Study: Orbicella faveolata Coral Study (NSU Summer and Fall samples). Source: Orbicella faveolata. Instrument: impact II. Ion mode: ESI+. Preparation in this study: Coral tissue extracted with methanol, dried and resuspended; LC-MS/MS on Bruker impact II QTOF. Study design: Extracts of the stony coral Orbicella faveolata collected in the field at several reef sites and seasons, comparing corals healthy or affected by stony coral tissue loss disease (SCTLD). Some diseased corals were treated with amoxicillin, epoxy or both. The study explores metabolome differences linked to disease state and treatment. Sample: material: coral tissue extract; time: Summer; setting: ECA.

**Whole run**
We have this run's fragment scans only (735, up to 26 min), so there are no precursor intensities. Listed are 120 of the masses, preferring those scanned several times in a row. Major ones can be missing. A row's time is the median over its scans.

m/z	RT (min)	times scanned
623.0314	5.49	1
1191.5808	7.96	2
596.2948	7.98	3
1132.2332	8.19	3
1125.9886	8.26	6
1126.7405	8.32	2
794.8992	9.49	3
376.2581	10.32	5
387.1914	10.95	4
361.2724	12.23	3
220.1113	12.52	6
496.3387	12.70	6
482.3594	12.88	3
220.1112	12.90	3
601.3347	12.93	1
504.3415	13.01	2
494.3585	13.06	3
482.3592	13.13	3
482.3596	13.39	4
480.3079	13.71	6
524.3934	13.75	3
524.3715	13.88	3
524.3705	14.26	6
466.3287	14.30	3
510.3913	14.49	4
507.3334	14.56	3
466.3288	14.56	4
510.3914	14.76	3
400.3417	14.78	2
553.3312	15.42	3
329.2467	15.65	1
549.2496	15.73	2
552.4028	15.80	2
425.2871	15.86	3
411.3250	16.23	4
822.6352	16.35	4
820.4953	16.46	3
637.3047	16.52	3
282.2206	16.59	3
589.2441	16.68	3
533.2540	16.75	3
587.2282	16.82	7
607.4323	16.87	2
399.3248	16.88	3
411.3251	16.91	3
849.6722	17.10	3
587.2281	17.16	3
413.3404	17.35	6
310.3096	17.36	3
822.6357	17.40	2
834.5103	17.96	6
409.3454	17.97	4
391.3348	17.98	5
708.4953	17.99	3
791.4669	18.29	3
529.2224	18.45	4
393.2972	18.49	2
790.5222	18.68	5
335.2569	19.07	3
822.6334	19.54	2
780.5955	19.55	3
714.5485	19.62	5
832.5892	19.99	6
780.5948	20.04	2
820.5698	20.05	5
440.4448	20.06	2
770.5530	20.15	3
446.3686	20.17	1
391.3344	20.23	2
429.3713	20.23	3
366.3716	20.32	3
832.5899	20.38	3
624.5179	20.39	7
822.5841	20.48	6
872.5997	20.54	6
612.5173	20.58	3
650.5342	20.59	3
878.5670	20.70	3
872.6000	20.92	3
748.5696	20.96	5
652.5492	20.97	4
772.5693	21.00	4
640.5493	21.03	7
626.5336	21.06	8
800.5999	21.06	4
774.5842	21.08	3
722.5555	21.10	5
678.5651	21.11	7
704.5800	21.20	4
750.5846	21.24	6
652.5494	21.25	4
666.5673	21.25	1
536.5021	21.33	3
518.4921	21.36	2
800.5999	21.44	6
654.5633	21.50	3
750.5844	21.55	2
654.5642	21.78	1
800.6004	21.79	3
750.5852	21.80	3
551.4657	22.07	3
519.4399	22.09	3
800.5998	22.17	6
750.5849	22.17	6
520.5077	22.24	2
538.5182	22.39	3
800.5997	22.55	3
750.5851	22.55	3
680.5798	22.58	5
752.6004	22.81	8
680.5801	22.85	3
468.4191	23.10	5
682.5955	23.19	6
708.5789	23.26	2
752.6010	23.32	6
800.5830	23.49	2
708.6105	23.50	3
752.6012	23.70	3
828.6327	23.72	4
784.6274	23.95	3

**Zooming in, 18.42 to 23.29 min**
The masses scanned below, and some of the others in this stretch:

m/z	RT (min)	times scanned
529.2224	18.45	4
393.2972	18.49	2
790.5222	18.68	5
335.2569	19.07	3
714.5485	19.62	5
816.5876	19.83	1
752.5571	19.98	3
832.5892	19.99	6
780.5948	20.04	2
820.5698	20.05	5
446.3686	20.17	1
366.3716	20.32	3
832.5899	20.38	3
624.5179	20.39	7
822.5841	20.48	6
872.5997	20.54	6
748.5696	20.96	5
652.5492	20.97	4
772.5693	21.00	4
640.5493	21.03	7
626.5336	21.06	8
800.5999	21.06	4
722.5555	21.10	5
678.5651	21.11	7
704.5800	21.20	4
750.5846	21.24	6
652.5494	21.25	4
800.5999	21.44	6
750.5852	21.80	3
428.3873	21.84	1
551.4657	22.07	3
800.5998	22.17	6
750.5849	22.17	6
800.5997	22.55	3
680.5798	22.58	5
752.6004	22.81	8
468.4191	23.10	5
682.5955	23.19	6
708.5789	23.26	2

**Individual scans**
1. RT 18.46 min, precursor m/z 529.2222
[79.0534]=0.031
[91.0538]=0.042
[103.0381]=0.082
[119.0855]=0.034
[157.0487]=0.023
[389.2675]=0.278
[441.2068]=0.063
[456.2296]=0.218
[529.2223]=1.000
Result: Ion C33H29N4O3+, likely [M+H]+ of C33H28N4O3; structure open. A better scan would help confirm this. (p = 0.75).
Peak assignments:
- 529.2223: C33H29N4O3+ precursor
- 456.2296: C31H28N4+•
- 441.2068: C30H25N4+ (C3H4O3 lost)
- 119.0855: C9H11+
- 103.0381: C4H7O3+
- 91.0538: C7H7+
- 79.0534: C6H7+
Possible structures for C33H28N4O3 [M+H]+ (probability):
- Cc1cc(C)c(-c2c3nc(cc4nc(cc5[nH]c(c6c7[nH]c2cc7C(=O)OC6=O)CC5(C)C)C=C4)C=C3)c(C)c1: 0.21
- not listed: 0.79

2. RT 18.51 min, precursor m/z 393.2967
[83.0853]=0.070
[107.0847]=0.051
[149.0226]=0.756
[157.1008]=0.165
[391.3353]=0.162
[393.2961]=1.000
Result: Best ion formula, uncertain: C22H42NaO4+. A better scan would help confirm this.

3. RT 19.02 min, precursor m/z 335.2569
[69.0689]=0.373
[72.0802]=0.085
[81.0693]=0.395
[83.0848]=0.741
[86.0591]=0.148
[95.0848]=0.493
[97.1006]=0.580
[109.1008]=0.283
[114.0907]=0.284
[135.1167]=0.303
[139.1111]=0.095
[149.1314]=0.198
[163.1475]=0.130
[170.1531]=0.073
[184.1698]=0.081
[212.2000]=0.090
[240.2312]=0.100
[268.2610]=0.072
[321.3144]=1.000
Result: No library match. No formula scored well. Fragments with one fitting formula: 163.1475 C12H19+, 149.1314 C11H17+, 139.1111 C9H15O+, 135.1167 C10H15+, 114.0907 C6H12NO+, 109.1008 C8H13+, 97.1006 C7H13+, 95.0848 C7H11+, 86.0591 C4H8NO+, 83.0848 C6H11+, 81.0693 C6H9+, 72.0802 C4H10N+.

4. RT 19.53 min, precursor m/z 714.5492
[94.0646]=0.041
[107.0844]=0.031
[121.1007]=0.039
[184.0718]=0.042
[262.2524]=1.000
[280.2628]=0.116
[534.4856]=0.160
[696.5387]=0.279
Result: Likely the lipid HexCer 34:2;O3 (C40H75NO9, [M+H]+). (p = 0.73).
Peak assignments:
- 696.5387: C40H74NO8+ (H2O lost)
- 534.4856: C34H64NO3+ (C6H12O6 lost)
- 280.2628: C18H34NO+
- 262.2524: C18H32N+
- 94.0646: C6H8N+

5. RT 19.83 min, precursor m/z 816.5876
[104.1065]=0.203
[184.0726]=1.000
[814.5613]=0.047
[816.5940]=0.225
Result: Best ion formula, uncertain: C46H84NNaO7P+. Another ion of the same compound would help confirm this. (p = 0.63).
Peak assignments:
- 816.5940: C46H84NNaO7P+ precursor
- 104.1065: C5H14NO+

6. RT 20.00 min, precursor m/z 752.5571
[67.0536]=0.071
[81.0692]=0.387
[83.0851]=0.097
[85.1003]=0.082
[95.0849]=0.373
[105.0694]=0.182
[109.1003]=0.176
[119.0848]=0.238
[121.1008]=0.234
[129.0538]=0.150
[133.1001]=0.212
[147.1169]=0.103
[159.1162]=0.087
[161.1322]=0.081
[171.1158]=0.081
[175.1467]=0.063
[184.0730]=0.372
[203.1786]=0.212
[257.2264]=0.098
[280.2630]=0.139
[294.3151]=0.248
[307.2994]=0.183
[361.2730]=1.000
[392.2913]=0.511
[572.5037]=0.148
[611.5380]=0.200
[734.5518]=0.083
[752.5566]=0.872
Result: Best ion formula, uncertain: C43H79NO7P+. (p = 0.71).
Peak assignments:
- 752.5566: C43H79NO7P+ precursor
- 611.5380: C41H71O3+ (C2H8NO4P lost)
- 572.5037: C37H66NO3+ (C6H13O4P lost)
- 392.2913: C20H43NO4P+
- 361.2730: C23H37O3+
- 307.2994: C21H39O+
- 294.3151: C20H40N+
- 280.2630: C18H34NO+
- 257.2264: C19H29+
- 203.1786: C15H23+
- 184.0730: C5H15NO4P+
- 175.1467: C13H19+
- 171.1158: C13H15+
- 161.1322: C12H17+
- 159.1162: C12H15+
- 147.1169: C11H15+
- 133.1001: C10H13+
- 129.0538: C6H9O3+
- 121.1008: C9H13+
- 119.0848: C9H11+
- 109.1003: C8H13+
- 105.0694: C8H9+
- 95.0849: C7H11+
- 85.1003: C6H13+
- 83.0851: C6H11+
- 81.0692: C6H9+
- 67.0536: C5H7+

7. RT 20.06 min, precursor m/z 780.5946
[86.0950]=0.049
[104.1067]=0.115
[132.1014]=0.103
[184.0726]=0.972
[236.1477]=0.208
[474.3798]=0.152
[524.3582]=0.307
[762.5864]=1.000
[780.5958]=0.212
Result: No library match. No formula scored well. Losses from the precursor: H2O to 762.5864. Fragments with one fitting formula: 132.1014 C6H14NO2+, 104.1067 C5H14NO+.

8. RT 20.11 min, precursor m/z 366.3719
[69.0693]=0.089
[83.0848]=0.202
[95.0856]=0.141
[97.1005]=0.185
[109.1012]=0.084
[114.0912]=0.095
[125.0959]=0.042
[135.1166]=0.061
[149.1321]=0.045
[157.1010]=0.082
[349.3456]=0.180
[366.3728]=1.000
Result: Ion C24H48NO+, likely [M+H]+ of C24H47NO; structure open. (p = 0.93).
Peak assignments:
- 366.3728: C24H48NO+ precursor
- 349.3456: C24H45O+ (NH3 lost)
- 149.1321: C11H17+
- 135.1166: C10H15+
- 125.0959: C8H13O+
- 114.0912: C6H12NO+
- 109.1012: C8H13+
- 97.1005: C7H13+
- 95.0856: C7H11+
- 83.0848: C6H11+
- 69.0693: C5H9+

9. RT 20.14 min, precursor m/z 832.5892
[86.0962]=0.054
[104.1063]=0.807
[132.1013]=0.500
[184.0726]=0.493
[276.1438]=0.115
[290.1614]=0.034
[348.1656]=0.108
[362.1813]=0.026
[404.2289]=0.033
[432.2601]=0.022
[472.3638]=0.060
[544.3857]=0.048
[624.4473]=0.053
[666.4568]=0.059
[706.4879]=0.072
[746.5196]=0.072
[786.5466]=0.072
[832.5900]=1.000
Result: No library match. No formula scored well. Fragments with one fitting formula: 132.1013 C6H14NO2+, 104.1063 C5H14NO+, 86.0962 C5H12N+. Commonly read as 104.1063 (choline), though other structures fit.

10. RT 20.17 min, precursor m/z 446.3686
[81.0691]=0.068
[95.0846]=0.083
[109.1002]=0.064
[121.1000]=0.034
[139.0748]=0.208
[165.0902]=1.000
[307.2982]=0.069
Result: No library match. No formula scored well. Fragments with one fitting formula: 109.1002 C8H13+, 95.0846 C7H11+, 81.0691 C6H9+.

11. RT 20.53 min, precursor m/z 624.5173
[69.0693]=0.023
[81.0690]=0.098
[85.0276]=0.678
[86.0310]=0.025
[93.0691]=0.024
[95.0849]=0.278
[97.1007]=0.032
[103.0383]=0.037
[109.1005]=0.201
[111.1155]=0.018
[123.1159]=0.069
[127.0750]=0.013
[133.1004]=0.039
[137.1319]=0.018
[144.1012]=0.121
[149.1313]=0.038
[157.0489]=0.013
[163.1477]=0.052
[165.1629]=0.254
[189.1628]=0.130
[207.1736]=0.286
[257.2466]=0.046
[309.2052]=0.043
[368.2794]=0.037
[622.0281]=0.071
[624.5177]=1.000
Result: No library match. Ranked ion formulas (unconfirmed): C37H70NO6+ 0.87. If C37H70NO6+: assigned ions: 368.2794 C21H38NO4+, 309.2052 C18H29O4+, 257.2466 C16H33O2+, 207.1736 C14H23O+, 189.1628 C14H21+, 165.1629 C12H21+, 163.1477 C12H19+, 149.1313 C11H17+, 133.1004 C10H13+, 123.1159 C9H15+, 109.1005 C8H13+, 103.0383 C4H7O3+, 97.1007 C7H13+, 95.0849 C7H11+, 85.0276 C4H5O2+, 81.0690 C6H9+.

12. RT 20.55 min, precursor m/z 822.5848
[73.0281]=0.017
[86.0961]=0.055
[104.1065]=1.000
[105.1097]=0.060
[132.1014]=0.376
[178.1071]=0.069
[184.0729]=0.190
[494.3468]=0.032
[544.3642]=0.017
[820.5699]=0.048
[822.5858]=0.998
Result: Best ion formula, uncertain: C50H80NO8+.
Peak assignments:
- 822.5858: C50H80NO8+ precursor
- 178.1071: C7H16NO4+
- 132.1014: C6H14NO2+
- 104.1065: C5H14NO+
- 86.0961: C5H12N+

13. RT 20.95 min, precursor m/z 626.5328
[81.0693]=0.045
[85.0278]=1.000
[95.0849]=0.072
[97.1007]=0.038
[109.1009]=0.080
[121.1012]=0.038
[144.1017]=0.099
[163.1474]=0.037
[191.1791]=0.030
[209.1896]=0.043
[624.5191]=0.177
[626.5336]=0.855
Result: Precursor ion composition C37H72NO6+; no structure assigned.
Peak assignments:
- 626.5336: C37H72NO6+ precursor
- 209.1896: C14H25O+
- 109.1009: C8H13+
- 95.0849: C7H11+
- 85.0278: C4H5O2+
- 81.0693: C6H9+

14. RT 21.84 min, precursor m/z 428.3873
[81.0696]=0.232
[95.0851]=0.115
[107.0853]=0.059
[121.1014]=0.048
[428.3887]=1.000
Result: Composition C29H50NO+; not identified further. (p = 0.99).
Peak assignments:
- 428.3887: C29H50NO+ precursor
- 121.1014: C9H13+
- 107.0853: C8H11+
- 95.0851: C7H11+
- 81.0696: C6H9+

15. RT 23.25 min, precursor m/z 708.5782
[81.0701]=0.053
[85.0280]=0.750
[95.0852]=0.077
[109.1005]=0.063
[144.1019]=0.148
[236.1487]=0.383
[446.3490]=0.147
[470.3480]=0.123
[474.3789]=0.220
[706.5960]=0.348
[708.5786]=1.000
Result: Fragments are those of a DGTS or DGTA betaine lipid. Mass fits DGTS 32:2, C42H77NO7, as [M+H]+.
Peak assignments:
- 708.5786: C42H78NO7+ precursor
- 474.3789: C26H52NO6+
- 470.3480: C26H48NO6+
- 236.1487: C10H22NO5+
- 144.1019: C7H14NO2+
- 109.1005: C8H13+
- 95.0852: C7H11+
- 85.0280: C4H5O2+
- 81.0701: C6H9+

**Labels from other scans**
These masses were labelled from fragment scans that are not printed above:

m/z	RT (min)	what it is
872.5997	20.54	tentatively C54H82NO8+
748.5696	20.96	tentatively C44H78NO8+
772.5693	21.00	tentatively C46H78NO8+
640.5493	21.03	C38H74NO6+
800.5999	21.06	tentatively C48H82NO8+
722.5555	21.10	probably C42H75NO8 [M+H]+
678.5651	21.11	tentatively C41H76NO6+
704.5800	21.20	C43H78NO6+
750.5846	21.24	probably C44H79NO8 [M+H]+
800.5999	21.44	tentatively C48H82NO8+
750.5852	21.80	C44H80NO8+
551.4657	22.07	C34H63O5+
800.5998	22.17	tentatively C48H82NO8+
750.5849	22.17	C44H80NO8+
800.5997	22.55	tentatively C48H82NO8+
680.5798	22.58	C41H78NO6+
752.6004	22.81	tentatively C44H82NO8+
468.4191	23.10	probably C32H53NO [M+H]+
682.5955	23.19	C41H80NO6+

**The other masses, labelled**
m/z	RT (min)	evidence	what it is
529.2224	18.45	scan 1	probably C33H28N4O3 [M+H]+
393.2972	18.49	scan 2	tentatively C22H42NaO4+
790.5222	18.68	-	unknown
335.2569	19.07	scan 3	unknown
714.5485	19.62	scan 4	likely HexCer 34:2;O3, C40H75NO9 [M+H]+
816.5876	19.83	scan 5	tentatively C46H84NNaO7P+
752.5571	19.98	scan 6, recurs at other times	tentatively C43H79NO7P+ (perhaps background, or a peak's tail)
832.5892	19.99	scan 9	unknown
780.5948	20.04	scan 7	unknown
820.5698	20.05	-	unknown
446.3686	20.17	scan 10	unknown
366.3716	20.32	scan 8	probably C24H47NO [M+H]+
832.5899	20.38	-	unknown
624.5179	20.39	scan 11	unknown
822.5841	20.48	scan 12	tentatively C50H80NO8+
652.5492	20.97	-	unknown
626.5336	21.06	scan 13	C37H72NO6+
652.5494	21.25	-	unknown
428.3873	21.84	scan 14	C29H50NO+
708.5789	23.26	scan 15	DGTS 32:2, C42H77NO7 [M+H]+